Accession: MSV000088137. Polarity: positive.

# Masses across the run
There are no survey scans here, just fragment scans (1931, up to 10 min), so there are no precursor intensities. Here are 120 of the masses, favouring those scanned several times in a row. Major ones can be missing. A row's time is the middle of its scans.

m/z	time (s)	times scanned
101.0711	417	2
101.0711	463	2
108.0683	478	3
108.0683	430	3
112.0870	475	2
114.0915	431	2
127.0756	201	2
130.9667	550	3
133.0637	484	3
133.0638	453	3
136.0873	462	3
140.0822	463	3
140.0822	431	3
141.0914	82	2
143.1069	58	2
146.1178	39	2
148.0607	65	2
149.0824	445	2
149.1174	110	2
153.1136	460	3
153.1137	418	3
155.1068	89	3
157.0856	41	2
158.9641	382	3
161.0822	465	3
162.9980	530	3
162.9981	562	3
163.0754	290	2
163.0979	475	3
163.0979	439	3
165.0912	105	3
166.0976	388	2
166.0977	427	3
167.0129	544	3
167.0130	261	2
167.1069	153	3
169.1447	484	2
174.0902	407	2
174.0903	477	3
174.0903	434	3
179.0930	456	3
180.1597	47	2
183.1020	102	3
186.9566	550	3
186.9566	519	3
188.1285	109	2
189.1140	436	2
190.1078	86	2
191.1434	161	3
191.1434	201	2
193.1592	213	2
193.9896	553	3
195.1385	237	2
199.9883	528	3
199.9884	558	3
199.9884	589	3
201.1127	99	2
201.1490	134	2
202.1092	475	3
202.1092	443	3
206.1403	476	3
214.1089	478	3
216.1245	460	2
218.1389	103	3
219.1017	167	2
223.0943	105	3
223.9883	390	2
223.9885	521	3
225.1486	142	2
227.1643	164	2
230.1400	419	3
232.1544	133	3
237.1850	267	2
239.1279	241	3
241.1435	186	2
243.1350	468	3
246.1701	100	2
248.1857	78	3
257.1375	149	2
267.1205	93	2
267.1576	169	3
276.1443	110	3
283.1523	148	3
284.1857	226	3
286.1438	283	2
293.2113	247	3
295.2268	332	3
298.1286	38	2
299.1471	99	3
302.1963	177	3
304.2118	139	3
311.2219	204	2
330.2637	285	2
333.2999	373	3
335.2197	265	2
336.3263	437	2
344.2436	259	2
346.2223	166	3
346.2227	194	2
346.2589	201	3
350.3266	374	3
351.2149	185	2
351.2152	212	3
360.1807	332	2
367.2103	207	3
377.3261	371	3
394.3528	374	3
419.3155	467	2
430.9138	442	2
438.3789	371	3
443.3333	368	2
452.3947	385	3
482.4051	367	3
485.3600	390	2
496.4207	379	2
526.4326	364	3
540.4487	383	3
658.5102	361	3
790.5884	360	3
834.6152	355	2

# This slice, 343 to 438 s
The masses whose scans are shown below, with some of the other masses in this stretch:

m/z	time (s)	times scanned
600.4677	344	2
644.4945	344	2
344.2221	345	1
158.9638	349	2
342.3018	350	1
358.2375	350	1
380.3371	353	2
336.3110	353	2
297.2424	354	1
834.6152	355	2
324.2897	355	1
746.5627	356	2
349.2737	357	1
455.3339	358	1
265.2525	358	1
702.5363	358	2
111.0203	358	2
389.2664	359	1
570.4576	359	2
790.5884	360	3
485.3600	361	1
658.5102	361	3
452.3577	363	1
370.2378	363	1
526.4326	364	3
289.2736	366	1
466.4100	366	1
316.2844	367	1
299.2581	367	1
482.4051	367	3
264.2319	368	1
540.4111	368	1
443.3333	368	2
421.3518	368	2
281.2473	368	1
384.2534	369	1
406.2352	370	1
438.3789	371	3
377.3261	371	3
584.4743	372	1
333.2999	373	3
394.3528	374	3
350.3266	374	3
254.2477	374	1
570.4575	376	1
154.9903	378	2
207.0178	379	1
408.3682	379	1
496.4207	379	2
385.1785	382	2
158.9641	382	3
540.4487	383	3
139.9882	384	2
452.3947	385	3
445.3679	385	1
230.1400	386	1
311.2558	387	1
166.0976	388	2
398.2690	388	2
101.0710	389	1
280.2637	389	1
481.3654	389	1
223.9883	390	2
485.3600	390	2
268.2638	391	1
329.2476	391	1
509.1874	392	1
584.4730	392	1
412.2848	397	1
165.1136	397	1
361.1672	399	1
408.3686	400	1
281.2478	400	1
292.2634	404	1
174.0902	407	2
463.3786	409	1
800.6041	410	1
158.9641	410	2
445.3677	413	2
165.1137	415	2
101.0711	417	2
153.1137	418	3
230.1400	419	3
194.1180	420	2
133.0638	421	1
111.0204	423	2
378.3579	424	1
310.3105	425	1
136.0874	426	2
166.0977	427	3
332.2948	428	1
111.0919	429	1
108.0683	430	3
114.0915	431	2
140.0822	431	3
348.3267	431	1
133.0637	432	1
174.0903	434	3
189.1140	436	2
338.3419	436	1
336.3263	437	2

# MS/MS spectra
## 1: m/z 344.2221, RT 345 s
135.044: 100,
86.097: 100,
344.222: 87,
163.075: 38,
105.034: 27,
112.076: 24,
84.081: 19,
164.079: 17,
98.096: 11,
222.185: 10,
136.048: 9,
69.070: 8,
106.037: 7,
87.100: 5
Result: Putatively Piperolein B (C21H29NO3, [M+H]+): O=C(CCCCCCC=Cc1ccc2c(c1)OCO2)N1CCCCC1.
Peaks:
344.222 precursor
222.185 C14H24NO+ from *C=CCCCCCCC(=O)N1CCCCC1
163.075 C10H11O2+ from *CC=Cc1ccc2c(c1)OCO2
135.044 C8H7O2+
112.076 C6H10NO+ from *C(=O)N1CCCCC1
98.096 C6H12N+
86.097 C5H12N+ from *N1CCCCC1
84.081 C5H10N+ tetrahydropyridinium (piperidine type)
69.070 C5H9+

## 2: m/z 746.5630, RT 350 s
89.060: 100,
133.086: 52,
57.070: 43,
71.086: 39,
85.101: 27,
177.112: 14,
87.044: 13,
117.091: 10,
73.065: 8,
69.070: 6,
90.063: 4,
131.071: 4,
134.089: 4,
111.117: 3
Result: C37H80NO13+; most likely C37H76O13 as [M+NH4]+. No structure assigned. Confidence 0.98.
Peaks:
177.112 C8H17O4+
133.086 C6H13O3+
117.091 C6H13O2+
89.060 C4H9O2+
87.044 C4H7O2+
85.101 C6H13+
73.065 C4H9O+
71.086 C5H11+
69.070 C5H9+
57.070 C4H9+

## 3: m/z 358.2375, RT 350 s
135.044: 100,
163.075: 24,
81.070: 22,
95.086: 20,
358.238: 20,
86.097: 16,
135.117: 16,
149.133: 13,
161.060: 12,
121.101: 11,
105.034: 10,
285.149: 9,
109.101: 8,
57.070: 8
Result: C22H32NO3+; most likely C22H31NO3 as [M+H]+. No structure assigned. Confidence 0.95.
Possible structures for C22H31NO3 [M+H]+ (probability):
0.44 CC(C)CNC(=O)C=CCCCCCCC=Cc1ccc2c(c1)OCO2
0.03 11-(1,3-benzodioxol-5-yl)-N-butan-2-ylundeca-2,10-dienamide, CCC(C)NC(=O)C=CCCCCCCC=Cc1ccc2c(c1)OCO2
0.53 something else
Peaks:
358.238 precursor
285.149 C18H21O3+
163.075 C10H11O2+
161.060 C10H9O2+
149.133 C11H17+
135.117 C10H15+
135.044 C8H7O2+
121.101 C9H13+
109.101 C8H13+
105.034 C7H5O+
95.086 C7H11+
86.097 C5H12N+
81.070 C6H9+
57.070 C4H9+

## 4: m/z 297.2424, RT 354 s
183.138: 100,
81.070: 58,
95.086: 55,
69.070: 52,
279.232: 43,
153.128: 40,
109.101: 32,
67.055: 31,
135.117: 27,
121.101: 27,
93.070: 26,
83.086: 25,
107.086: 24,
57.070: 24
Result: Composition C18H33O3+; not identified further. Confidence 1.00.
Peaks:
279.232 C18H31O2+
183.138 C11H19O2+
153.128 C10H17O+
135.117 C10H15+
121.101 C9H13+
109.101 C8H13+
107.086 C8H11+
95.086 C7H11+
93.070 C7H9+
83.086 C6H11+
81.070 C6H9+
69.070 C5H9+
67.055 C5H7+
57.070 C4H9+

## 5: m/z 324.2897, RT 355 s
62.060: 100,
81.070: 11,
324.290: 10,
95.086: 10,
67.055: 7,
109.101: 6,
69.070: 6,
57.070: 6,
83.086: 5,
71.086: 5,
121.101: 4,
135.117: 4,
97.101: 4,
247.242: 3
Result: Lipid NAE 18:2 (C20H37NO2, [M+H]+); chains and positions are not fixed. Confidence 0.97.
Peaks:
324.290 precursor
109.101 C8H13+
95.086 C7H11+
83.086 C6H11+
81.070 C6H9+
71.086 C5H11+
69.070 C5H9+
67.055 C5H7+
62.060 C2H8NO+
57.070 C4H9+

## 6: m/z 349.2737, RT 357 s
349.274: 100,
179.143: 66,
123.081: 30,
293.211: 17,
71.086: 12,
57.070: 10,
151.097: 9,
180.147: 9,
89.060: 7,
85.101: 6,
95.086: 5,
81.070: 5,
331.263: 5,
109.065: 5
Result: Composition C22H37O3+; not identified further. Confidence 0.98.
Peaks:
349.274 precursor
331.263 C22H35O2+
293.211 C18H29O3+
179.143 C12H19O+
123.081 C8H11O+
109.065 C7H9O+
95.086 C7H11+
85.101 C6H13+
81.070 C6H9+
71.086 C5H11+
57.070 C4H9+

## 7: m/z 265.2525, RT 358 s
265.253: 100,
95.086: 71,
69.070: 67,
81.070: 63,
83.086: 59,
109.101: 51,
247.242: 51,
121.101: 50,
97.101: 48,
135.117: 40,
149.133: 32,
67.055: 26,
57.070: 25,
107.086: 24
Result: Composition C18H33O+; not identified further. Confidence 1.00.
Peaks:
265.253 precursor
247.242 C18H31+
149.133 C11H17+
135.117 C10H15+
121.101 C9H13+
109.101 C8H13+
107.086 C8H11+
97.101 C7H13+
95.086 C7H11+
83.086 C6H11+
81.070 C6H9+
69.070 C5H9+
67.055 C5H7+
57.070 C4H9+

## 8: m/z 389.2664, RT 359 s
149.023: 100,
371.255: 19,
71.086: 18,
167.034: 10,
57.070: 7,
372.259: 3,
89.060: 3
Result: Losses from the precursor: H2O to 371.255. Small ions: 71.086 C5H11+, 57.070 C4H9+. Formula candidates: C22H38NaO4+, score 0.32.

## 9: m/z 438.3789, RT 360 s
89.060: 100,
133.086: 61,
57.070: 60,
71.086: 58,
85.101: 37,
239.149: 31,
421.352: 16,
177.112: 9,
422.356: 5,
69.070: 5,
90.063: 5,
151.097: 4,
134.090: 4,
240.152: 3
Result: C23H52NO6+; most likely C23H48O6 as [M+NH4]+. No structure assigned. Confidence 0.99. Class: Organooxygen compounds.
Peaks:
421.352 C23H49O6+
239.149 C10H23O6+
151.097 C6H15O4+
85.101 C6H13+
71.086 C5H11+
69.070 C5H9+
57.070 C4H9+

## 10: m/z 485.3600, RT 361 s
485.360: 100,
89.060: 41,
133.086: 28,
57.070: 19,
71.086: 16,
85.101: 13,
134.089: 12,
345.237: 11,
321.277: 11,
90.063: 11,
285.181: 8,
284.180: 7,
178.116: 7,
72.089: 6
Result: C29H50NaO4+; most likely C29H50O4 as [M+Na]+. No structure assigned. This ion alone may not settle the call. Confidence 0.91.
Peaks:
485.360 precursor
321.277 C19H38NaO2+
85.101 C6H13+
71.086 C5H11+
57.070 C4H9+

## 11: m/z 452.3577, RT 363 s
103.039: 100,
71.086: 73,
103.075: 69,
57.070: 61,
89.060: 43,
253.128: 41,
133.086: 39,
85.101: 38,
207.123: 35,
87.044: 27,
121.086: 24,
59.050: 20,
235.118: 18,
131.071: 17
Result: C23H50NO7+; most likely C23H46O7 as [M+NH4]+. No structure assigned. Confidence 0.98.
Peaks:
253.128 C10H21O7+
235.118 C10H19O6+
207.123 C9H19O5+
133.086 C6H13O3+
131.071 C6H11O3+
121.086 C5H13O3+
103.075 C5H11O2+
103.039 C4H7O3+
89.060 C4H9O2+
87.044 C4H7O2+
85.101 C6H13+
71.086 C5H11+
59.050 C3H7O+
57.070 C4H9+

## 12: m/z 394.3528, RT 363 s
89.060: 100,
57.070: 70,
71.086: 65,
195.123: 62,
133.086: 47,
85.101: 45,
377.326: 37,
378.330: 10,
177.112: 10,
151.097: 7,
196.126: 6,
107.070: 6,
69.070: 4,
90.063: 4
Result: C21H48NO5+; most likely C21H44O5 as [M+NH4]+. No structure assigned. Confidence 0.99.
Peaks:
377.326 C21H45O5+
195.123 C8H19O5+
151.097 C6H15O4+
107.070 C4H11O3+
85.101 C6H13+
71.086 C5H11+
69.070 C5H9+
57.070 C4H9+

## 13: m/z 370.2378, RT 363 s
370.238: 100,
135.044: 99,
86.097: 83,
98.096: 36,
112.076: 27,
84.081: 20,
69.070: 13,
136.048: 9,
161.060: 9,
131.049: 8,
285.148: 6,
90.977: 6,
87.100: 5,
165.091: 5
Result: Level 3: related to the [M+H]+ ion of Piperolein B, O=C(CCCCCCC=Cc1ccc2c(c1)OCO2)N1CCCCC1, with +C2H2 (+26.0157 Da). Likely C23H31NO3, observed as [M+H]+. The formula is firmer than the structure.
Peaks:
370.238 precursor
285.148 C18H21O3+
161.060 C10H9O2+
135.044 C8H7O2+
131.049 C9H7O+
112.076 C6H10NO+
98.096 C6H12N+
86.097 C5H12N+
84.081 C5H10N+
69.070 C5H9+

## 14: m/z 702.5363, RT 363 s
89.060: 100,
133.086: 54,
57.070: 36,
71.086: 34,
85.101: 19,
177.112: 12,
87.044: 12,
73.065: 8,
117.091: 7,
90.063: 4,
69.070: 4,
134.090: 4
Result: C35H76NO12+; most likely C35H72O12 as [M+NH4]+. No structure assigned. Confidence 0.96.
Peaks:
177.112 C8H17O4+
133.086 C6H13O3+
117.091 C6H13O2+
89.060 C4H9O2+
87.044 C4H7O2+
85.101 C6H13+
73.065 C4H9O+
71.086 C5H11+
57.070 C4H9+

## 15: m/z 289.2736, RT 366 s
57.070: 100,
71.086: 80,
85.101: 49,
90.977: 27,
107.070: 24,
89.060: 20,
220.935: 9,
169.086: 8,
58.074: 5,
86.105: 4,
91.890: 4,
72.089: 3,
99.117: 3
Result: C17H37O3+; most likely C17H36O3 as [M+H]+. No structure assigned. Confidence 0.97. Class: Organooxygen compounds.
Possible structures for C17H36O3 [M+H]+ (probability):
0.27 2-(2-tridecoxyethoxy)ethanol, CCCCCCCCCCCCCOCCOCCO
0.73 something else
Peaks:
107.070 C4H11O3+
85.101 C6H13+
71.086 C5H11+
57.070 C4H9+

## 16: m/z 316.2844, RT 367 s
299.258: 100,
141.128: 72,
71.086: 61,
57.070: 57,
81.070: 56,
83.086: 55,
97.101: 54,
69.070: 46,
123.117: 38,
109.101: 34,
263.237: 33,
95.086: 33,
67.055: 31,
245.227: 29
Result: Composition C18H38NO3+; not identified further. Confidence 1.00.
Peaks:
299.258 C18H35O3+
263.237 C18H31O+
245.227 C18H29+
141.128 C9H17O+
123.117 C9H15+
109.101 C8H13+
97.101 C7H13+
95.086 C7H11+
83.086 C6H11+
81.070 C6H9+
71.086 C5H11+
69.070 C5H9+
67.055 C5H7+
57.070 C4H9+

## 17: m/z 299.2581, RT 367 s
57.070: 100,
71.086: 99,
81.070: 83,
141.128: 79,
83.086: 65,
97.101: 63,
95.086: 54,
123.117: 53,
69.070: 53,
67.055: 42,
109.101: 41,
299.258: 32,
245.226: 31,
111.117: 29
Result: Composition C18H35O3+; not identified further. Confidence 1.00.
Peaks:
299.258 precursor
245.226 C18H29+
141.128 C9H17O+
123.117 C9H15+
111.117 C8H15+
109.101 C8H13+
97.101 C7H13+
95.086 C7H11+
83.086 C6H11+
81.070 C6H9+
71.086 C5H11+
69.070 C5H9+
67.055 C5H7+
57.070 C4H9+

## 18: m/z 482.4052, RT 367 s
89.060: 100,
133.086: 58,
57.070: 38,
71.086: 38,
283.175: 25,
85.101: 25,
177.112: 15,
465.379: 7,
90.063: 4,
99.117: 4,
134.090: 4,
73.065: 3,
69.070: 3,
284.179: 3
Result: C25H56NO7+; most likely C25H52O7 as [M+NH4]+. No structure assigned. Confidence 1.00.
Peaks:
465.379 C25H53O7+
283.175 C12H27O7+
99.117 C7H15+
85.101 C6H13+
71.086 C5H11+
57.070 C4H9+

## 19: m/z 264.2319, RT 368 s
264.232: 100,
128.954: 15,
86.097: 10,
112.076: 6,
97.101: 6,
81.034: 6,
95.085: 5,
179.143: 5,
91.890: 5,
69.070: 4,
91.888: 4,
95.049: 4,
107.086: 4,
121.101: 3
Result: Composition C17H30NO+; not identified further. Confidence 0.99.
Peaks:
264.232 precursor
179.143 C12H19O+
121.101 C9H13+
112.076 C6H10NO+
107.086 C8H11+
97.101 C7H13+
95.085 C7H11+
95.049 C6H7O+
86.097 C5H12N+
81.034 C5H5O+
69.070 C5H9+

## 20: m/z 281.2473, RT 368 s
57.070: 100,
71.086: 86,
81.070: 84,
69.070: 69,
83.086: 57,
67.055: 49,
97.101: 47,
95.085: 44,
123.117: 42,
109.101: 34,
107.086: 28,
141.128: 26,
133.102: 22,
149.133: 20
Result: Composition C18H33O2+; not identified further. Confidence 1.00. Class: Fatty Acyls.
Peaks:
149.133 C11H17+
141.128 C9H17O+
133.102 C10H13+
123.117 C9H15+
109.101 C8H13+
107.086 C8H11+
97.101 C7H13+
95.085 C7H11+
83.086 C6H11+
81.070 C6H9+
71.086 C5H11+
69.070 C5H9+
67.055 C5H7+
57.070 C4H9+

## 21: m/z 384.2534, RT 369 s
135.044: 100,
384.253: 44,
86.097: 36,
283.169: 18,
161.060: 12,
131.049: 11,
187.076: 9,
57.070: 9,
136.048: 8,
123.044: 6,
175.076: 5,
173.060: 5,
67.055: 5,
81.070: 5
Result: [M+H]+ of guineensine (C24H33NO3); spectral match. CC(C)CNC(=O)C=CC=CCCCCCCC=Cc1ccc2c(c1)OCO2 Chain, branch and double-bond positions are not determined.
Peaks:
384.253 precursor
283.169 C19H23O2+
187.076 C12H11O2+
175.076 C11H11O2+
173.060 C11H9O2+
161.060 C10H9O2+
135.044 C8H7O2+
131.049 C9H7O+
123.044 C7H7O2+
86.097 C5H12N+
81.070 C6H9+
67.055 C5H7+
57.070 C4H9+

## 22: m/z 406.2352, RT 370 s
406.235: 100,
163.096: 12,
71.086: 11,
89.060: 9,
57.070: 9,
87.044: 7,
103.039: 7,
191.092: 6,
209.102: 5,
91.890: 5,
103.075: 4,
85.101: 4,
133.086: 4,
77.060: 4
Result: Appears at about the same time as scan 21, and together they fit one molecule, C24H33NO3, as [M+H]+ there and [M+Na]+ here. [M+Na]+ of C24H33NO3; a weak lead is guineensine, CC(C)CNC(=O)C=CC=CCCCCCCC=Cc1ccc2c(c1)OCO2 or something close to it. This ion alone may not settle the call. Confidence 0.64.
Peaks:
406.235 precursor
103.075 C5H11O2+
103.039 C4H7O3+
87.044 C4H7O2+
85.101 C6H13+
77.060 C3H9O2+
71.086 C5H11+
57.070 C4H9+

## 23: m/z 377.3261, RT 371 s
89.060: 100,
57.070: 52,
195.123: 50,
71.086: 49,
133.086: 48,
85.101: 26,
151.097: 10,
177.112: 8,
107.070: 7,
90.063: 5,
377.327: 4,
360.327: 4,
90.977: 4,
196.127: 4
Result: Elutes with scan 12, and together they fit one molecule, C21H44O5, as [M+NH4]+ there and [M+H]+ here. [M+H]+ of C21H44O5; a weak lead is 2-[2-[2-(2-tridecoxyethoxy)ethoxy]ethoxy]ethanol, CCCCCCCCCCCCCOCCOCCOCCOCCO or something close to it. Confidence 0.58.
Peaks:
377.327 precursor
195.123 C8H19O5+
151.097 C6H15O4+
107.070 C4H11O3+
85.101 C6H13+
71.086 C5H11+
57.070 C4H9+

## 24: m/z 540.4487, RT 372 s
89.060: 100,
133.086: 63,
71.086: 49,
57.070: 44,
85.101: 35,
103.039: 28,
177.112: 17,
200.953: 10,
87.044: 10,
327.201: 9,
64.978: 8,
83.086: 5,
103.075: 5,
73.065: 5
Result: C28H62NO8+; most likely C28H58O8 as [M+NH4]+. No structure assigned. Confidence 0.99.
Possible structures for C28H58O8 [M+NH4]+ (probability):
0.48 CCCCCCCCCCCCCCOCCOCCOCCOCCOCCOCCOCCO
0.52 something else
Peaks:
327.201 C14H31O8+
103.075 C5H11O2+
103.039 C4H7O3+
87.044 C4H7O2+
85.101 C6H13+
83.086 C6H11+
73.065 C4H9O+
71.086 C5H11+
57.070 C4H9+

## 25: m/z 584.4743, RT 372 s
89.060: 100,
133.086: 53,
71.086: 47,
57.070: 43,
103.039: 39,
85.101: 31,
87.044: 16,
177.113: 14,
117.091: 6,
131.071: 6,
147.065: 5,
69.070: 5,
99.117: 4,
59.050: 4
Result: C30H66NO9+; most likely C30H62O9 as [M+NH4]+. No structure assigned. Confidence 0.98.
Possible structures for C30H62O9 [M+NH4]+ (probability):
0.50 CCCCCCCCCCCCCCOCCOCCOCCOCCOCCOCCOCCOCCO
0.50 something else
Peaks:
177.113 C8H17O4+
147.065 C6H11O4+
133.086 C6H13O3+
131.071 C6H11O3+
117.091 C6H13O2+
103.039 C4H7O3+
99.117 C7H15+
89.060 C4H9O2+
87.044 C4H7O2+
85.101 C6H13+
71.086 C5H11+
69.070 C5H9+
59.050 C3H7O+
57.070 C4H9+

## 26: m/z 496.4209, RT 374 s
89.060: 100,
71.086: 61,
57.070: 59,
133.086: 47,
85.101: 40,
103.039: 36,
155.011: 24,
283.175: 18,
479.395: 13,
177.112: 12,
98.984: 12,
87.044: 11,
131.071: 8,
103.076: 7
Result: C26H58NO7+; most likely C26H54O7 as [M+NH4]+. No structure assigned. Confidence 0.98.
Possible structures for C26H54O7 [M+NH4]+ (probability):
0.48 3,6,9,12,15,18-Hexaoxadotriacontan-1-ol, CCCCCCCCCCCCCCOCCOCCOCCOCCOCCOCCO
0.52 something else
Peaks:
479.395 C26H55O7+
283.175 C12H27O7+
131.071 C6H11O3+
103.076 C5H11O2+
103.039 C4H7O3+
87.044 C4H7O2+
85.101 C6H13+
71.086 C5H11+
57.070 C4H9+

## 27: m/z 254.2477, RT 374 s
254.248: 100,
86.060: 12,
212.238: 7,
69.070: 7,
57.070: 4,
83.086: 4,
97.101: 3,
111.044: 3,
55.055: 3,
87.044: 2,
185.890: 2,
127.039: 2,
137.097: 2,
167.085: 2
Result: Composition C16H32NO+; not identified further. Confidence 0.96.
Peaks:
254.248 precursor
212.238 C14H30N+
137.097 C9H13O+
97.101 C7H13+
86.060 C4H8NO+
83.086 C6H11+
69.070 C5H9+
57.070 C4H9+
55.055 C4H7+

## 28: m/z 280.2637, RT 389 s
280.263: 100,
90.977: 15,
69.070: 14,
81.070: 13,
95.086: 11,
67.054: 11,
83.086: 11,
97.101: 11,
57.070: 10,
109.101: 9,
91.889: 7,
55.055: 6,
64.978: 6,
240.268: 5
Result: C18H34NO+; most likely C18H33NO as [M+H]+. No structure assigned. Confidence 0.78.
Peaks:
280.263 precursor
109.101 C8H13+
97.101 C7H13+
95.086 C7H11+
83.086 C6H11+
81.070 C6H9+
69.070 C5H9+
67.054 C5H7+
57.070 C4H9+
55.055 C4H7+

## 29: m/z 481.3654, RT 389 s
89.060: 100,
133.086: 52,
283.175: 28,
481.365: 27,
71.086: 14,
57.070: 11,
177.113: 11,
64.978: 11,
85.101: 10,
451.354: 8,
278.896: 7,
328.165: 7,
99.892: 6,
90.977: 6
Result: C30H50NaO3+; most likely C30H50O3 as [M+Na]+. No structure assigned. This scan alone may not settle the call. Confidence 0.75.
Possible structures for C30H50O3 [M+Na]+ (probability):
0.07 CC(=O)C(C)CCCC(C)CCCC(C)CCCC1(C)CCc2c(C)c(O)c(C)c(C)c2O1
0.06 Cc1c(C)c2c(c(C)c1OC=O)CCC(C)(CCCC(C)CCCC(C)CCCC(C)C)O2
0.04 CC(=O)Oc1c(C)c(C)c2c(c1C)CCC(CCCC(C)CCCC(C)CCCC(C)C)O2
0.83 something else
Peaks:
481.365 precursor
451.354 C29H48NaO2+
85.101 C6H13+
71.086 C5H11+
57.070 C4H9+

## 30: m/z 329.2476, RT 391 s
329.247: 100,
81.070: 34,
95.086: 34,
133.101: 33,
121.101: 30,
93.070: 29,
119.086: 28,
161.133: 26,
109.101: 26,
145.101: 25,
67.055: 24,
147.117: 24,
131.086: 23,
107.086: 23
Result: Composition C22H33O2+; not identified further. Confidence 1.00.
Peaks:
329.247 precursor
161.133 C12H17+
147.117 C11H15+
145.101 C11H13+
133.101 C10H13+
131.086 C10H11+
121.101 C9H13+
119.086 C9H11+
109.101 C8H13+
107.086 C8H11+
95.086 C7H11+
93.070 C7H9+
81.070 C6H9+
67.055 C5H7+

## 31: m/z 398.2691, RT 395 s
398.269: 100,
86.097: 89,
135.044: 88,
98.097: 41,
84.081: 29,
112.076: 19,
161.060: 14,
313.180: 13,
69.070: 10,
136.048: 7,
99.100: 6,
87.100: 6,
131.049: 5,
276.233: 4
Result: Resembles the [M+H]+ spectrum of Piperolein B (O=C(CCCCCCC=Cc1ccc2c(c1)OCO2)N1CCCCC1, m/z 344.2220); the precursor differs by +C4H6. That gives C25H35NO3 ([M+H]+). Treat the relationship as a lead only.
Peaks:
398.269 precursor
313.180 C20H25O3+
276.233 C18H30NO+
161.060 C10H9O2+
135.044 C8H7O2+
131.049 C9H7O+
112.076 C6H10NO+
98.097 C6H12N+
86.097 C5H12N+
84.081 C5H10N+
69.070 C5H9+

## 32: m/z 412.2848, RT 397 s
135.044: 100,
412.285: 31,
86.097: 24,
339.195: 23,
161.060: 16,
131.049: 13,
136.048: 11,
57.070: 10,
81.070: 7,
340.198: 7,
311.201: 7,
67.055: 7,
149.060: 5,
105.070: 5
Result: C26H37NO3, [M+H]+: Brachystamide b or an isomer (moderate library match). C(=CC=CCCCCCCCCC=Cc1ccc2c(c1)OCO2)C(=O)NCC(C)C Chain, branch and double-bond positions are not determined.
Peaks:
412.285 precursor
339.195 C22H27O3+
311.201 C21H27O2+
161.060 C10H9O2+
149.060 C9H9O2+
135.044 C8H7O2+
131.049 C9H7O+
86.097 C5H12N+
81.070 C6H9+
67.055 C5H7+
57.070 C4H9+

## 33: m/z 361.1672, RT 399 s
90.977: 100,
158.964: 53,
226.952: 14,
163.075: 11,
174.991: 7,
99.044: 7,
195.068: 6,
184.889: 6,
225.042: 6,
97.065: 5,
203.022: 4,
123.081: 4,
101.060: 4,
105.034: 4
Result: Small ions: 99.044 C5H7O2+, 97.065 C6H9O+.

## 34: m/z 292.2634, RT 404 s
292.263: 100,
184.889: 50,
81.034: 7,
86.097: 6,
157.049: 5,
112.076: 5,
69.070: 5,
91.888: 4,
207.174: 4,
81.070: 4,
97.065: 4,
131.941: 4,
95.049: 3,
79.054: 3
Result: Composition C19H34NO+; not identified further.

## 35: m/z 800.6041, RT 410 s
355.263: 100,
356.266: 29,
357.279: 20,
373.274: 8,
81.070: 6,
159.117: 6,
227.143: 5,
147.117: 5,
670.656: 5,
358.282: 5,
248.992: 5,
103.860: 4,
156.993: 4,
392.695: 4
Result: Small ions: 159.117 C12H15+, 147.117 C11H15+, 81.070 C6H9+.

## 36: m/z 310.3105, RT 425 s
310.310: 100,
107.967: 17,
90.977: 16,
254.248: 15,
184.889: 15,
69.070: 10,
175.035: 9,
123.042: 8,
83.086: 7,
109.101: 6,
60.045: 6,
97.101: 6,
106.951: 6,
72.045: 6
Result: Best ion formula, uncertain: C20H40NO+. This spectrum alone may not be enough to confirm it.

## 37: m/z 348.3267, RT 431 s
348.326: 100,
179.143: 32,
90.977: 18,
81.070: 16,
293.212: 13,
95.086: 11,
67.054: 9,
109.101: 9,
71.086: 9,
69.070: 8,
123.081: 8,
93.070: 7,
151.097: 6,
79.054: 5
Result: Best ion formula, uncertain: C23H42NO+. Confidence 0.83.
Peaks:
348.326 precursor
179.143 C12H19O+
123.081 C8H11O+
109.101 C8H13+
95.086 C7H11+
93.070 C7H9+
81.070 C6H9+
79.054 C6H7+
71.086 C5H11+
69.070 C5H9+
67.054 C5H7+

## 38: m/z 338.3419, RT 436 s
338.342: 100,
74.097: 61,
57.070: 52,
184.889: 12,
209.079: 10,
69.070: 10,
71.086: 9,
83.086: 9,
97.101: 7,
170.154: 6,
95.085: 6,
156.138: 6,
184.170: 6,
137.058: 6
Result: C22H44NO+; most likely C22H43NO as [M+H]+. No structure assigned. Confidence 0.81.
Peaks:
338.342 precursor
184.170 C11H22NO+
170.154 C10H20NO+
156.138 C9H18NO+
97.101 C7H13+
95.085 C7H11+
83.086 C6H11+
74.097 C4H12N+
71.086 C5H11+
69.070 C5H9+
57.070 C4H9+

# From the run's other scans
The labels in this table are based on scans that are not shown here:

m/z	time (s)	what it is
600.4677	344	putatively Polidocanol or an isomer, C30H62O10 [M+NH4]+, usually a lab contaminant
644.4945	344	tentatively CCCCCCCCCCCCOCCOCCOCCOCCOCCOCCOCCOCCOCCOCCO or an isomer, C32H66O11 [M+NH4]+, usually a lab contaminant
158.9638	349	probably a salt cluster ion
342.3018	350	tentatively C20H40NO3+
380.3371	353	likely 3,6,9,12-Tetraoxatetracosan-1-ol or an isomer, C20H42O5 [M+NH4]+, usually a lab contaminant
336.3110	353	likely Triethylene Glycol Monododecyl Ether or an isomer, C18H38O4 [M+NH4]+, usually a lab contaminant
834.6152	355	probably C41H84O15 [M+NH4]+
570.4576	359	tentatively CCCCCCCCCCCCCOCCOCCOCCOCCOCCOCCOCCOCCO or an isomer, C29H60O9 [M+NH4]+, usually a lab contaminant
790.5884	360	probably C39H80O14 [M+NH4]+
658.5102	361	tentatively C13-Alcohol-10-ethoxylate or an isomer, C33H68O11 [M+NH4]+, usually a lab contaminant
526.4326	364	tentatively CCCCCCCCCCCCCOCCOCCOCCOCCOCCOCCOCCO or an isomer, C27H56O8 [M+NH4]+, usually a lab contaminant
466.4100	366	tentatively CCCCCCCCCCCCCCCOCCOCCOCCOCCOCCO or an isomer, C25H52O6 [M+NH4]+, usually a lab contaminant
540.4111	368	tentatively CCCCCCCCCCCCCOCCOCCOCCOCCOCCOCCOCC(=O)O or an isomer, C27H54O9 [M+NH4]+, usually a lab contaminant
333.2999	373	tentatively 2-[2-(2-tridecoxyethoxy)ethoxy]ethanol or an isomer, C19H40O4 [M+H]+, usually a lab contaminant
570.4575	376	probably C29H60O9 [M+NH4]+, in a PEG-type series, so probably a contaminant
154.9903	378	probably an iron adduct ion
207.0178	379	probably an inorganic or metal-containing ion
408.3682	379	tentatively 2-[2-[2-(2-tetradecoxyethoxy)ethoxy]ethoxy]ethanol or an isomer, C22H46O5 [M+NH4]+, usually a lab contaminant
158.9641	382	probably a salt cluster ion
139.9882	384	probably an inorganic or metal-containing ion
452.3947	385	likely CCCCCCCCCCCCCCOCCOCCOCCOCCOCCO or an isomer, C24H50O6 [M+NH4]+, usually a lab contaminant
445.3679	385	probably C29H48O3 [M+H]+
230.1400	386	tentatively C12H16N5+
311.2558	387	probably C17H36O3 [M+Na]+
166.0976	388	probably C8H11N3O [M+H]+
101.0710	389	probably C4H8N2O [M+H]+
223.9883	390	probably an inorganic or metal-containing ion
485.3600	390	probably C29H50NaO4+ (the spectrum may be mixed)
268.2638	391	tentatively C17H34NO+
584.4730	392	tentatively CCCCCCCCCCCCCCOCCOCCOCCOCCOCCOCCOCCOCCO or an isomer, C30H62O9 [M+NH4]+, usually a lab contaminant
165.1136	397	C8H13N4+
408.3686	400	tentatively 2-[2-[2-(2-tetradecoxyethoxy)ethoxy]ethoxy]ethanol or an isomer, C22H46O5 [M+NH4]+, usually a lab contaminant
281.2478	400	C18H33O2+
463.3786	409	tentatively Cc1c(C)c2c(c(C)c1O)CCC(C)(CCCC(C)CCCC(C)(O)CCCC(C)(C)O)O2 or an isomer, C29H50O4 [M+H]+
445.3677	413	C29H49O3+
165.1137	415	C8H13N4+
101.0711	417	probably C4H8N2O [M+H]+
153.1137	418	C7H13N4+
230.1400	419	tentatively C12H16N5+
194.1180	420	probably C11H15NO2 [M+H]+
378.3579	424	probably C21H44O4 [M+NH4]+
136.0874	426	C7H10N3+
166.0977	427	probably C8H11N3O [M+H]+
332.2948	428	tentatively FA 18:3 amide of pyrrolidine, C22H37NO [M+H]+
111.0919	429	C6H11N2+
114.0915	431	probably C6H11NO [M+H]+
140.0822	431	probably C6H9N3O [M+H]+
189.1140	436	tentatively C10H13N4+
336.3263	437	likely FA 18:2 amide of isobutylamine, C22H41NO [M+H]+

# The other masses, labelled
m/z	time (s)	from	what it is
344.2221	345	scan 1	putatively Piperolein B, C21H29NO3 [M+H]+
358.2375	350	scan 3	probably C22H31NO3 [M+H]+
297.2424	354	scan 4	C18H33O3+
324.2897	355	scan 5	NAE 18:2, C20H37NO2 [M+H]+
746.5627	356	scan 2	probably C37H76O13 [M+NH4]+
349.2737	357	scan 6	C22H37O3+
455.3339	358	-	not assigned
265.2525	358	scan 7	C18H33O+
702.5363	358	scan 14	probably C35H72O12 [M+NH4]+
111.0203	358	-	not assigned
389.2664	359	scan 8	not assigned
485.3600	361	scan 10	probably C29H50O4 [M+Na]+
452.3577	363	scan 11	probably C23H46O7 [M+NH4]+
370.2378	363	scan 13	probably C23H31NO3 [M+H]+
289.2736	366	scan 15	probably C17H36O3 [M+H]+
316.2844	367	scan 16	C18H38NO3+
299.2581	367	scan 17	C18H35O3+
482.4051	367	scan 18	probably C25H52O7 [M+NH4]+, in a PEG-type series, so probably a contaminant
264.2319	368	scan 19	C17H30NO+
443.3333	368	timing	probably [M+Na]+ of the molecule that gives 438.3789 (C23H48O6), in a PEG-type series, so probably a contaminant
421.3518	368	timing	probably [M+H]+ of the molecule that gives 438.3789 (C23H48O6), in a PEG-type series, so probably a contaminant
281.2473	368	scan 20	C18H33O2+
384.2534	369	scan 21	putatively guineensine or an isomer, C24H33NO3 [M+H]+
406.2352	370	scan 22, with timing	probably [M+Na]+ of the molecule that gives 384.2534 (putatively guineensine or an isomer)
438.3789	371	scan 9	probably C23H48O6 [M+NH4]+, in a PEG-type series, so probably a contaminant
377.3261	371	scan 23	tentatively 2-[2-[2-(2-tridecoxyethoxy)ethoxy]ethoxy]ethanol or an isomer, C21H44O5 [M+H]+, usually a lab contaminant
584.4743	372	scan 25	probably C30H62O9 [M+NH4]+, in a PEG-type series, so probably a contaminant
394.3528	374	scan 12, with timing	probably [M+NH4]+ of the molecule that gives 377.3261 (C21H44O5), usually a lab contaminant
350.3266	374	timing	probably [M+NH4]+ of the molecule that gives 333.2999 (tentatively 2-[2-(2-tridecoxyethoxy)ethoxy]ethanol or an isomer), usually a lab contaminant
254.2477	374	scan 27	C16H32NO+
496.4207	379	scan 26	probably C26H54O7 [M+NH4]+, in a PEG-type series, so probably a contaminant
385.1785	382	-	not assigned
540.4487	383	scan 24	probably C28H58O8 [M+NH4]+, in a PEG-type series, so probably a contaminant
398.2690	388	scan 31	probably C25H35NO3 [M+H]+
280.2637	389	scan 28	probably C18H33NO [M+H]+
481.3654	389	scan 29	probably C30H50O3 [M+Na]+
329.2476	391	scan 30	C22H33O2+
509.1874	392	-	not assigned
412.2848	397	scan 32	tentatively Brachystamide b or an isomer, C26H37NO3 [M+H]+
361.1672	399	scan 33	not assigned
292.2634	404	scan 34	probably C19H34NO+
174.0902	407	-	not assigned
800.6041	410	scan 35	not assigned
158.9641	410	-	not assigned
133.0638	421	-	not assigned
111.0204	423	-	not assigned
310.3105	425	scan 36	tentatively C20H40NO+
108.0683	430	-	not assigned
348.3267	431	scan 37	tentatively C23H42NO+
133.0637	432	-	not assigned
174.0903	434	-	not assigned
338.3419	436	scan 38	probably C22H43NO [M+H]+

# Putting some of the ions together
- At 369 s, 2 masses probably come from one molecule, putatively guineensine or an isomer (C24H33NO3): 384.2534 [M+H]+ and 406.2352 [M+Na]+.
- At 371 s, 3 masses probably come from one molecule, C23H48O6, in a PEG-type series, so probably a contaminant: 438.3789 [M+NH4]+, 421.3518 [M+H]+ and 443.3333 [M+Na]+.
- At 371 s, 2 masses probably come from one molecule, tentatively 2-[2-[2-(2-tridecoxyethoxy)ethoxy]ethoxy]ethanol or an isomer (C21H44O5), usually a lab contaminant: 377.3261 [M+H]+ and 394.3528 [M+NH4]+.
- At 373 s, 2 masses probably come from one molecule, tentatively 2-[2-(2-tridecoxyethoxy)ethoxy]ethanol or an isomer (C19H40O4), usually a lab contaminant: 333.2999 [M+H]+ and 350.3266 [M+NH4]+.